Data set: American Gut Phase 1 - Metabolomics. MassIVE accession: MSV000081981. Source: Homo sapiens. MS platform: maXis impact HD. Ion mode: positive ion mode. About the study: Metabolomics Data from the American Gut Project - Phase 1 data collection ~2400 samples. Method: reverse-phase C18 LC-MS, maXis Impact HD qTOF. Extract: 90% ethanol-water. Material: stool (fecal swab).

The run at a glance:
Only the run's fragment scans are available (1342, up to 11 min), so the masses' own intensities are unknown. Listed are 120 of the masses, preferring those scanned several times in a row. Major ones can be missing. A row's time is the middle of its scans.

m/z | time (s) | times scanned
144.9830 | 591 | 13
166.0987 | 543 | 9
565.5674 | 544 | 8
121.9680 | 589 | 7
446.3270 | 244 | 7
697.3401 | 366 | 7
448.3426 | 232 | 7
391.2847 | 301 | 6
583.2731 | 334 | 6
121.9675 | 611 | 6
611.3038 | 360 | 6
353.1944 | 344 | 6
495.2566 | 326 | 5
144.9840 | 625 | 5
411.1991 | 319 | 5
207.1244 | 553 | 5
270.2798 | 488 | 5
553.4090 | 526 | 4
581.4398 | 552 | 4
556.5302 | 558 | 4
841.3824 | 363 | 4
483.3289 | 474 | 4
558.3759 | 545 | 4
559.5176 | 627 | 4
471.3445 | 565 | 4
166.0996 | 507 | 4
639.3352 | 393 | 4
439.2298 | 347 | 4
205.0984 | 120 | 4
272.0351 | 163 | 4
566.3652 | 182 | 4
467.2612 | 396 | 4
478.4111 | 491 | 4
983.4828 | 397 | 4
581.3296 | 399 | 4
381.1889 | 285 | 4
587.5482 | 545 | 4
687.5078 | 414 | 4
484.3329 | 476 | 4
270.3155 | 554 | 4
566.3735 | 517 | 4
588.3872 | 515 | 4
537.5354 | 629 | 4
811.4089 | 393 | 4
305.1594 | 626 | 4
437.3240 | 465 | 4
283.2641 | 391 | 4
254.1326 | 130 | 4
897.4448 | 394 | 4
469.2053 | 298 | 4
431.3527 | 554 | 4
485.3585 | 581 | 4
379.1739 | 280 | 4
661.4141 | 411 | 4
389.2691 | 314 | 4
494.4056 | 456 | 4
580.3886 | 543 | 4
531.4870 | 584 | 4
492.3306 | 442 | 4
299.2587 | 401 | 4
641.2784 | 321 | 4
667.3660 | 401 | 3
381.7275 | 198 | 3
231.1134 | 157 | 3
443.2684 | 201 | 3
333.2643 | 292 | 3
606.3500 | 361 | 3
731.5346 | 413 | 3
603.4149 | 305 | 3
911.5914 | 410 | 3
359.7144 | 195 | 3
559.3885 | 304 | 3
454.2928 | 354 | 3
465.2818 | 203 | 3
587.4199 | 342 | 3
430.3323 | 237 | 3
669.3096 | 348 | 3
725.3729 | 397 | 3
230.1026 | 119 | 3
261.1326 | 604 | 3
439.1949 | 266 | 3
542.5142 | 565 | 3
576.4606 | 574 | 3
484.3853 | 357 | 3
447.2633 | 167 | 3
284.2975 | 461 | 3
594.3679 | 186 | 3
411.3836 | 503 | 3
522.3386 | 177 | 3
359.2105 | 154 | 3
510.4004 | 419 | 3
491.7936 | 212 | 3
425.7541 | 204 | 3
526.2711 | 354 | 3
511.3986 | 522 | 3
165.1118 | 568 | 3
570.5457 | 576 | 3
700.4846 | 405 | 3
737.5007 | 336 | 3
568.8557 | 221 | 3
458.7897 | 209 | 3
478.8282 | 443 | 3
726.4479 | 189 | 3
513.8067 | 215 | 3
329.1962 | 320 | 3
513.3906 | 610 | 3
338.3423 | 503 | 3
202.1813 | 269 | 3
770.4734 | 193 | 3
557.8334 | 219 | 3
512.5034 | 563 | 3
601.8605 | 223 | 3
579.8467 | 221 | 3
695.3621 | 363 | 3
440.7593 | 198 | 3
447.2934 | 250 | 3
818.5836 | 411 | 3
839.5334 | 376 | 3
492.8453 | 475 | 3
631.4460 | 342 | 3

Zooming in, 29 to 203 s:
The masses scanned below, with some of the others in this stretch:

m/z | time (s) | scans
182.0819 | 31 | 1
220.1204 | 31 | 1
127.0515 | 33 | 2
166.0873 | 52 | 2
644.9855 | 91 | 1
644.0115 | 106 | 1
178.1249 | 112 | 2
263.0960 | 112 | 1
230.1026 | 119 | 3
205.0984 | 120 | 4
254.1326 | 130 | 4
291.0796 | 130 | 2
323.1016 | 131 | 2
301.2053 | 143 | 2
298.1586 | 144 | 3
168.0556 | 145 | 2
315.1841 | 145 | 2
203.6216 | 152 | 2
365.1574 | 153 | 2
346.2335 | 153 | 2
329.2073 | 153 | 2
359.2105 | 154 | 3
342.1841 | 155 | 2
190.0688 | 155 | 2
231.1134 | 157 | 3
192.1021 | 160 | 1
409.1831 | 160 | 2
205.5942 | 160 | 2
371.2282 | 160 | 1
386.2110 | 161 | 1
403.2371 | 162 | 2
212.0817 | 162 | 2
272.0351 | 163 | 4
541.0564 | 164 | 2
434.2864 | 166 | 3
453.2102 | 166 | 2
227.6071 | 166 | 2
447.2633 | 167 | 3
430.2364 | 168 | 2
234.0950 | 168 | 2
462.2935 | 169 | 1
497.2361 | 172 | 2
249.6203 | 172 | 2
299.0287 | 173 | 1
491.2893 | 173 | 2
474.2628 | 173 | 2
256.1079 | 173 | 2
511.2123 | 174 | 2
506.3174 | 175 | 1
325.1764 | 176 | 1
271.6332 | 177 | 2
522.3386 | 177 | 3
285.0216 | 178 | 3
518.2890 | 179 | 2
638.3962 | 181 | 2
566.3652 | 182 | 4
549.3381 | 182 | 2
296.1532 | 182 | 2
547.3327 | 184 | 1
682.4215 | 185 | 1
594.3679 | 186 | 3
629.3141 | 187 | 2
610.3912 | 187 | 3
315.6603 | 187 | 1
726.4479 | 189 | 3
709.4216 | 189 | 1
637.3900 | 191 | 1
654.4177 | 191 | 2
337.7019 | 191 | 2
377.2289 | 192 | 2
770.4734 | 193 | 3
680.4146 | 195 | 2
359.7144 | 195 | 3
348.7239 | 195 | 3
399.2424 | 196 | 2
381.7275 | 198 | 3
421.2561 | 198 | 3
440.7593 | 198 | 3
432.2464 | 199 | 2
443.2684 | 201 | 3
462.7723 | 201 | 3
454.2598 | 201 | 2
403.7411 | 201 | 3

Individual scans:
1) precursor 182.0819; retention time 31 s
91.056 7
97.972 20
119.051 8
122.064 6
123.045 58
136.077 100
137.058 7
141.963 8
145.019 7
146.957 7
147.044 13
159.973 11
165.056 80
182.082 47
Composition C9H12NO3+; not identified further. This scan alone may not settle the call.

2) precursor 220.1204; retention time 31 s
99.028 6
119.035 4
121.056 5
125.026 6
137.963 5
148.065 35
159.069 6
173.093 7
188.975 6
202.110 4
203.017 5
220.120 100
Composition C10H14N5O+; not identified further. This scan alone may not settle the call.

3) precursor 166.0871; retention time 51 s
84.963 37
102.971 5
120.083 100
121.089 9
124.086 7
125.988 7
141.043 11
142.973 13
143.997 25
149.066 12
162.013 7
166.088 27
Composition C9H12NO2+; not identified further. This scan alone may not settle the call.

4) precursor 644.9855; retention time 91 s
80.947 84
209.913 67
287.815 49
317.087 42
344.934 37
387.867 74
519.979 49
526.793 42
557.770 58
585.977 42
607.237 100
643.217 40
Reads as inorganic or metal-containing ion. (p = 0.65)

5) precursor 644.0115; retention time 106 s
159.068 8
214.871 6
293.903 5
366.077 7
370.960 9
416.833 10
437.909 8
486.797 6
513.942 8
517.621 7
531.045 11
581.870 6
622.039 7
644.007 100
Reads as inorganic or metal-containing ion. (p = 0.65)

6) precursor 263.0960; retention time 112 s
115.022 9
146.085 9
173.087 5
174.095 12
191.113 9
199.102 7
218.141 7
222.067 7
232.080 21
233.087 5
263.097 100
Composition C12H15N4OS+; not identified further.

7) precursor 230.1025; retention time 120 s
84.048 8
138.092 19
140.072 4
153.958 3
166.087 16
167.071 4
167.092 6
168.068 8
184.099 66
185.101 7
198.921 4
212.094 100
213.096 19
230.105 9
Best ion formula, uncertain: C10H16NO5+. This scan alone may not settle the call.

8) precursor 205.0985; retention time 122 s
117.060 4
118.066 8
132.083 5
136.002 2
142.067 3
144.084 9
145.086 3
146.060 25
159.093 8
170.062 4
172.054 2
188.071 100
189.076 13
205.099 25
Best ion formula, uncertain: C11H13N2O2+. This scan alone may not settle the call. (p = 0.63).
Structure candidates for C11H12N2O2 [M+H]+, most likely first: Tryptophan, NC(Cc1c[nH]c2ccccc12)C(=O)O: 42% | other: 58%

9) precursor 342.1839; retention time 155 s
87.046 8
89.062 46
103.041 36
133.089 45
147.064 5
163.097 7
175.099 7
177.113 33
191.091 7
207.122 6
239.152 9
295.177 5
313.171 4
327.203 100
Likely magnesium adduct ion: MgC18H28N3S+. (p = 0.64)

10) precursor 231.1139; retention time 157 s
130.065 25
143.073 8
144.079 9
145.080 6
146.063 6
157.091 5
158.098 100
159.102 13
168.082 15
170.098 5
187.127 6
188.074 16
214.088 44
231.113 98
Composition C13H15N2O2+; not identified further.

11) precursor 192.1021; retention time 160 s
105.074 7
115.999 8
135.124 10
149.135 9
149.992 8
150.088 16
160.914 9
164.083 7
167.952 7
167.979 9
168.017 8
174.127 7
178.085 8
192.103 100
Best ion formula, uncertain: C11H14NO2+.

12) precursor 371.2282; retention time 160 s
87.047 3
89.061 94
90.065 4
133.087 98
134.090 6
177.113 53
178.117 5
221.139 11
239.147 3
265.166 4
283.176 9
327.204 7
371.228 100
Composition C16H35O9+; not identified further. This scan alone may not settle the call.

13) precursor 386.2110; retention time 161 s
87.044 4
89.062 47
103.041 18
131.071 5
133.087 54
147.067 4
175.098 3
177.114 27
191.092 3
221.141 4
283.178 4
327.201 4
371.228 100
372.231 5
Likely magnesium adduct ion: MgC13H34N2O9+. This scan alone may not settle the call. (p = 0.68)

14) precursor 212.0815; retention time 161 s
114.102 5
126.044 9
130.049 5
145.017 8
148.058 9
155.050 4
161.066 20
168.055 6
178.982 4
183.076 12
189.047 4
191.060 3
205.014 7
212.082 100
Best ion formula, uncertain: C12H10N3O+. This scan alone may not settle the call.

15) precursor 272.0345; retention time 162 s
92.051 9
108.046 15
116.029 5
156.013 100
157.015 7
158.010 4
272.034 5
Best ion formula, uncertain: C9H11N4O2S2+. The selected precursor is its M+1 isotope peak.

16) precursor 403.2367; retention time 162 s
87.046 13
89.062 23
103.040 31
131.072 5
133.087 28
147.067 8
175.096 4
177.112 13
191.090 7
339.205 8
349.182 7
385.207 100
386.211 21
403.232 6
Likely magnesium adduct ion: MgC14H36N4O6Na+. (p = 0.73)

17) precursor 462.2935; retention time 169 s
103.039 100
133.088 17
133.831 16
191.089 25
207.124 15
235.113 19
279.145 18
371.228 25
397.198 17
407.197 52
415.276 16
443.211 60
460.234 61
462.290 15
Best ion formula, uncertain: C19H44NO11+. This scan alone may not settle the call. Some main peaks are unassigned, so the spectrum may be mixed.

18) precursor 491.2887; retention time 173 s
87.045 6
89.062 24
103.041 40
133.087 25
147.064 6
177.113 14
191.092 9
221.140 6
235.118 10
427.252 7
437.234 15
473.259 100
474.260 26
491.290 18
Best ion formula, uncertain: C28H44O5P+. This spectrum alone may not be enough to confirm it. Some main peaks are unassigned, so the spectrum may be mixed.

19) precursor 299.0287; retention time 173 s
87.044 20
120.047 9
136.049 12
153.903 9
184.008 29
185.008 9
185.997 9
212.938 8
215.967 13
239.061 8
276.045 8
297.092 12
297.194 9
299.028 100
Best ion formula, uncertain: C10H11N4O3S2+. This scan alone may not settle the call.

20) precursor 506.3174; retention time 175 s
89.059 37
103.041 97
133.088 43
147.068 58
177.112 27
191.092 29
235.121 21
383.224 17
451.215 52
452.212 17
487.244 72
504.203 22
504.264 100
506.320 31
Composition C21H48NO12+; not identified further.

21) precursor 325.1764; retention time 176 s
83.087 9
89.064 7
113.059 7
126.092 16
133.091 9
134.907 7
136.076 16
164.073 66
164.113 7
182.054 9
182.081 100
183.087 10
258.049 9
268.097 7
Best ion formula, uncertain: C16H25N2O5+. (p = 0.60)

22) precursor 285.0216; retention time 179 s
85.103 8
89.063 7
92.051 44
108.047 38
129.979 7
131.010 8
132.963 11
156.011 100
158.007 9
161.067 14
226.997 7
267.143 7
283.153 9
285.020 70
[M+H]+ of C10H9ClN4O2S; best candidate, uncertain: Sulfachloropyridazine, Nc1ccc(S(=O)(=O)Nc2ccc(Cl)nn2)cc1. (p = 0.57). Class: Benzene and substituted derivatives.
Structure candidates for C10H9ClN4O2S [M+H]+, most likely first: Sulfachloropyridazine, Nc1ccc(S(=O)(=O)Nc2ccc(Cl)nn2)cc1: 57% | Sulfaclozine, Nc1ccc(S(=O)(=O)Nc2cncc(Cl)n2)cc1: 30% | sulfachlorpyrazine, Nc1ccc(S(=O)(=O)Nc2cnc(Cl)cn2)cc1: 6% | other: 7%

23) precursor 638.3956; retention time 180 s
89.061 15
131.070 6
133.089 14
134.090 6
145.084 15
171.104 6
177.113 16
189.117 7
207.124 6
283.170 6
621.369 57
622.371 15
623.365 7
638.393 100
Best ion formula, uncertain: C27H60NO15+. (p = 0.87) Class: Organooxygen compounds. This scan alone may not settle the call.

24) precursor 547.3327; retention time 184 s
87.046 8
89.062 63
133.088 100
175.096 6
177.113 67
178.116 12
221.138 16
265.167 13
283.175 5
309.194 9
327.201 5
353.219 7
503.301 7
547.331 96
Composition C24H51O13+; not identified further. This scan alone may not settle the call.

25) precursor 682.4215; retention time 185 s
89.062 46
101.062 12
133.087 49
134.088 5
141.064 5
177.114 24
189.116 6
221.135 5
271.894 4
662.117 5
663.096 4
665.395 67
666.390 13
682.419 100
Best ion formula, uncertain: C29H64NO16+. This scan alone may not settle the call.

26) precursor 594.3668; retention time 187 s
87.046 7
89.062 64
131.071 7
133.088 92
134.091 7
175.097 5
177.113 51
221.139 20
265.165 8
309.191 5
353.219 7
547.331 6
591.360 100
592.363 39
Best ion formula, uncertain: C25H56NO14+. This scan alone may not settle the call. Some main peaks are unassigned, so the spectrum may be mixed.

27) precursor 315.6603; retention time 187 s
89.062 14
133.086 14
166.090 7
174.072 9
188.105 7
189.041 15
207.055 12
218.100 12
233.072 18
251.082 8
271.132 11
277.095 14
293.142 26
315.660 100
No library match. Formula: undetermined.

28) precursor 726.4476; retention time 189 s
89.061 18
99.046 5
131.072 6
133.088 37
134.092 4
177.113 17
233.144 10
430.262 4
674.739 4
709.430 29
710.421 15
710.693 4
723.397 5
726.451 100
Best ion formula, uncertain: C31H68NO17+. This scan alone may not settle the call.

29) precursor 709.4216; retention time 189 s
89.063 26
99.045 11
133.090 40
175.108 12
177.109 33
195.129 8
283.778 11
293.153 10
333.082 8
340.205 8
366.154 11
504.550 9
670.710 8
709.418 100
Best ion formula, uncertain: C31H65O17+. This scan alone may not settle the call.

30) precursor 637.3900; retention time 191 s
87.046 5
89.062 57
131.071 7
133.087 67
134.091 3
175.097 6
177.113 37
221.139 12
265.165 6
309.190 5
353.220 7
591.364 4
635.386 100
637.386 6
Best ion formula, uncertain: C28H59O15+. The selected precursor is its M+2 isotope peak.

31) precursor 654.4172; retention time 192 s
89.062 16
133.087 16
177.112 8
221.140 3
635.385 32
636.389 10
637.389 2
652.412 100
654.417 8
[M+NH4]+ of C28H58O15, probably HO-PEG14-OH, OCCOCCOCCOCCOCCOCCOCCOCCOCCOCCOCCOCCOCCOCCO. The selected precursor is its M+2 isotope peak. (p = 0.72)

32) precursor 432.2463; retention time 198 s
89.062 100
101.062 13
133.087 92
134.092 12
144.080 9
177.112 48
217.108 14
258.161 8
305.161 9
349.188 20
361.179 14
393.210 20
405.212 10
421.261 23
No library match. Formula: undetermined. Low-mass fragments fit 144.080 C10H10N+.

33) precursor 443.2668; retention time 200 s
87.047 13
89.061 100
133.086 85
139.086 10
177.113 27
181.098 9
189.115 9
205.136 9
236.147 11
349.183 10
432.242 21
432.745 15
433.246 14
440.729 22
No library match. Formula: undetermined.

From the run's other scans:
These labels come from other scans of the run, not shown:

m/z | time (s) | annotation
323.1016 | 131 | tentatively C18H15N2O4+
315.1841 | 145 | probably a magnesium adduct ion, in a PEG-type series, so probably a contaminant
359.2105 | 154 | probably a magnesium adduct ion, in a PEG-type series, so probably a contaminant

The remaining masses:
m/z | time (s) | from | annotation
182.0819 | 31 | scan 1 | probably C9H12NO3+
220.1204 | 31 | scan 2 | probably C10H14N5O+
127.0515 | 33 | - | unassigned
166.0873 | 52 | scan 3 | probably C9H12NO2+
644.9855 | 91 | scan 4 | probably an inorganic or metal-containing ion
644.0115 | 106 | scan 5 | probably an inorganic or metal-containing ion
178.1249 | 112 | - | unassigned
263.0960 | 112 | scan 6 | probably C12H15N4OS+
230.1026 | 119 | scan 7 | tentatively C10H16NO5+
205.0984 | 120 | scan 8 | tentatively C11H13N2O2+
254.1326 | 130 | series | probably a PEG-type polymer or detergent, in a series with steps of C2H4O
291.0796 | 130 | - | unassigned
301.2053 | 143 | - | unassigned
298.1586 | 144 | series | probably a PEG-type polymer or detergent, in a series with steps of C2H4O
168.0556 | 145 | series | probably a PEG-type polymer or detergent, in a series with steps of C2H4O
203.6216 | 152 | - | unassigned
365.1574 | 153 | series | probably a PEG-type polymer or detergent, in a series with steps of C2H4O
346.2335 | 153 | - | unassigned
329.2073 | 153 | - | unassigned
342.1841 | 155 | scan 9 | probably a magnesium adduct ion, in a PEG-type series, so probably a contaminant
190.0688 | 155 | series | probably a PEG-type polymer or detergent, in a series with steps of C2H4O
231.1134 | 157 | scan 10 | probably C13H15N2O2+
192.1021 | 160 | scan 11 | tentatively C11H14NO2+
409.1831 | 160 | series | probably a PEG-type polymer or detergent, in a series with steps of C2H4O
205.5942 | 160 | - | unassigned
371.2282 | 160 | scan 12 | probably C16H35O9+
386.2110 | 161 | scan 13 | probably a magnesium adduct ion, in a PEG-type series, so probably a contaminant
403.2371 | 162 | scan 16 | probably a magnesium adduct ion, in a PEG-type series, so probably a contaminant
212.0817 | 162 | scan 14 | tentatively C12H10N3O+
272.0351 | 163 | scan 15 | perhaps an isotope peak of C9H11N4O2S2+
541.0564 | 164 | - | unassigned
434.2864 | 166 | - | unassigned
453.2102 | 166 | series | probably a PEG-type polymer or detergent, in a series with steps of C2H4O
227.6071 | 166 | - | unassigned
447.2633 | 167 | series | probably a PEG-type polymer or detergent, in a series with steps of C2H4O
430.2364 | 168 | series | probably a PEG-type polymer or detergent, in a series with steps of C2H4O
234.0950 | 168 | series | probably a PEG-type polymer or detergent, in a series with steps of C2H4O
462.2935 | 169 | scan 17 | tentatively C19H44NO11+ (the spectrum may be mixed)
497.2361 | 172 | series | probably a PEG-type polymer or detergent, in a series with steps of C2H4O
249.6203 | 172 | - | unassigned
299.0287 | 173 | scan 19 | tentatively C10H11N4O3S2+
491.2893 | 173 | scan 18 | tentatively C28H44O5P+ (the spectrum may be mixed), in a PEG-type series, so probably a contaminant
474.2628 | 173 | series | probably a PEG-type polymer or detergent, in a series with steps of C2H4O
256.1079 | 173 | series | probably a PEG-type polymer or detergent, in a series with steps of C2H4O
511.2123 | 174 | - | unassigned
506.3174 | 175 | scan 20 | probably C21H48NO12+
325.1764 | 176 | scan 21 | tentatively C16H25N2O5+
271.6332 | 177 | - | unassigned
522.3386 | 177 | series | probably a PEG-type polymer or detergent, in a series with steps of C2H4O
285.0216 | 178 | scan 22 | tentatively Sulfachloropyridazine, C10H9ClN4O2S [M+H]+, often an added standard
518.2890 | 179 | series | probably a PEG-type polymer or detergent, in a series with steps of C2H4O
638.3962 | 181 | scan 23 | tentatively C27H60NO15+, in a PEG-type series, so probably a contaminant
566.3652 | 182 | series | probably a PEG-type polymer or detergent, in a series with steps of C2H4O
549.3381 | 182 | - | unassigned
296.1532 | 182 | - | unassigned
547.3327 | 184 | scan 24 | probably C24H51O13+
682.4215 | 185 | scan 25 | tentatively C29H64NO16+, in a PEG-type series, so probably a contaminant
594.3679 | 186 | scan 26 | tentatively C25H56NO14+ (the spectrum may be mixed), in a PEG-type series, so probably a contaminant
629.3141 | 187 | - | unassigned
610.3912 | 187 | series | probably a PEG-type polymer or detergent, in a series with steps of C2H4O
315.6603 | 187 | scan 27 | unassigned
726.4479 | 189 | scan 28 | tentatively C31H68NO17+, in a PEG-type series, so probably a contaminant
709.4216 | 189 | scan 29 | tentatively C31H65O17+
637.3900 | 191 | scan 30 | perhaps an isotope peak of C28H59O15+
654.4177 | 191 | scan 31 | perhaps an isotope peak of C28H62NO15+, in a PEG-type series, so probably a contaminant
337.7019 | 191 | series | probably a PEG-type polymer or detergent, in a series with steps of C2H4O
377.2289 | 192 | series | probably a PEG-type polymer or detergent, in a series with steps of C2H4O
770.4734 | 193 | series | probably a PEG-type polymer or detergent, in a series with steps of C2H4O
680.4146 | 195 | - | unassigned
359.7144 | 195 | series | probably a PEG-type polymer or detergent, in a series with steps of C2H4O
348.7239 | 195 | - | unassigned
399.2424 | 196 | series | probably a PEG-type polymer or detergent, in a series with steps of C2H4O
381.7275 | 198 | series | probably a PEG-type polymer or detergent, in a series with steps of C2H4O
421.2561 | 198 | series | probably a PEG-type polymer or detergent, in a series with steps of C2H4O
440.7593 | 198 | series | probably a PEG-type polymer or detergent, in a series with steps of C2H4O
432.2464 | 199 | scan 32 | unassigned
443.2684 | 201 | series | probably a PEG-type polymer or detergent, in a series with steps of C2H4O
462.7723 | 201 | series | probably a PEG-type polymer or detergent, in a series with steps of C2H4O
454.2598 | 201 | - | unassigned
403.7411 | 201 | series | probably a PEG-type polymer or detergent, in a series with steps of C2H4O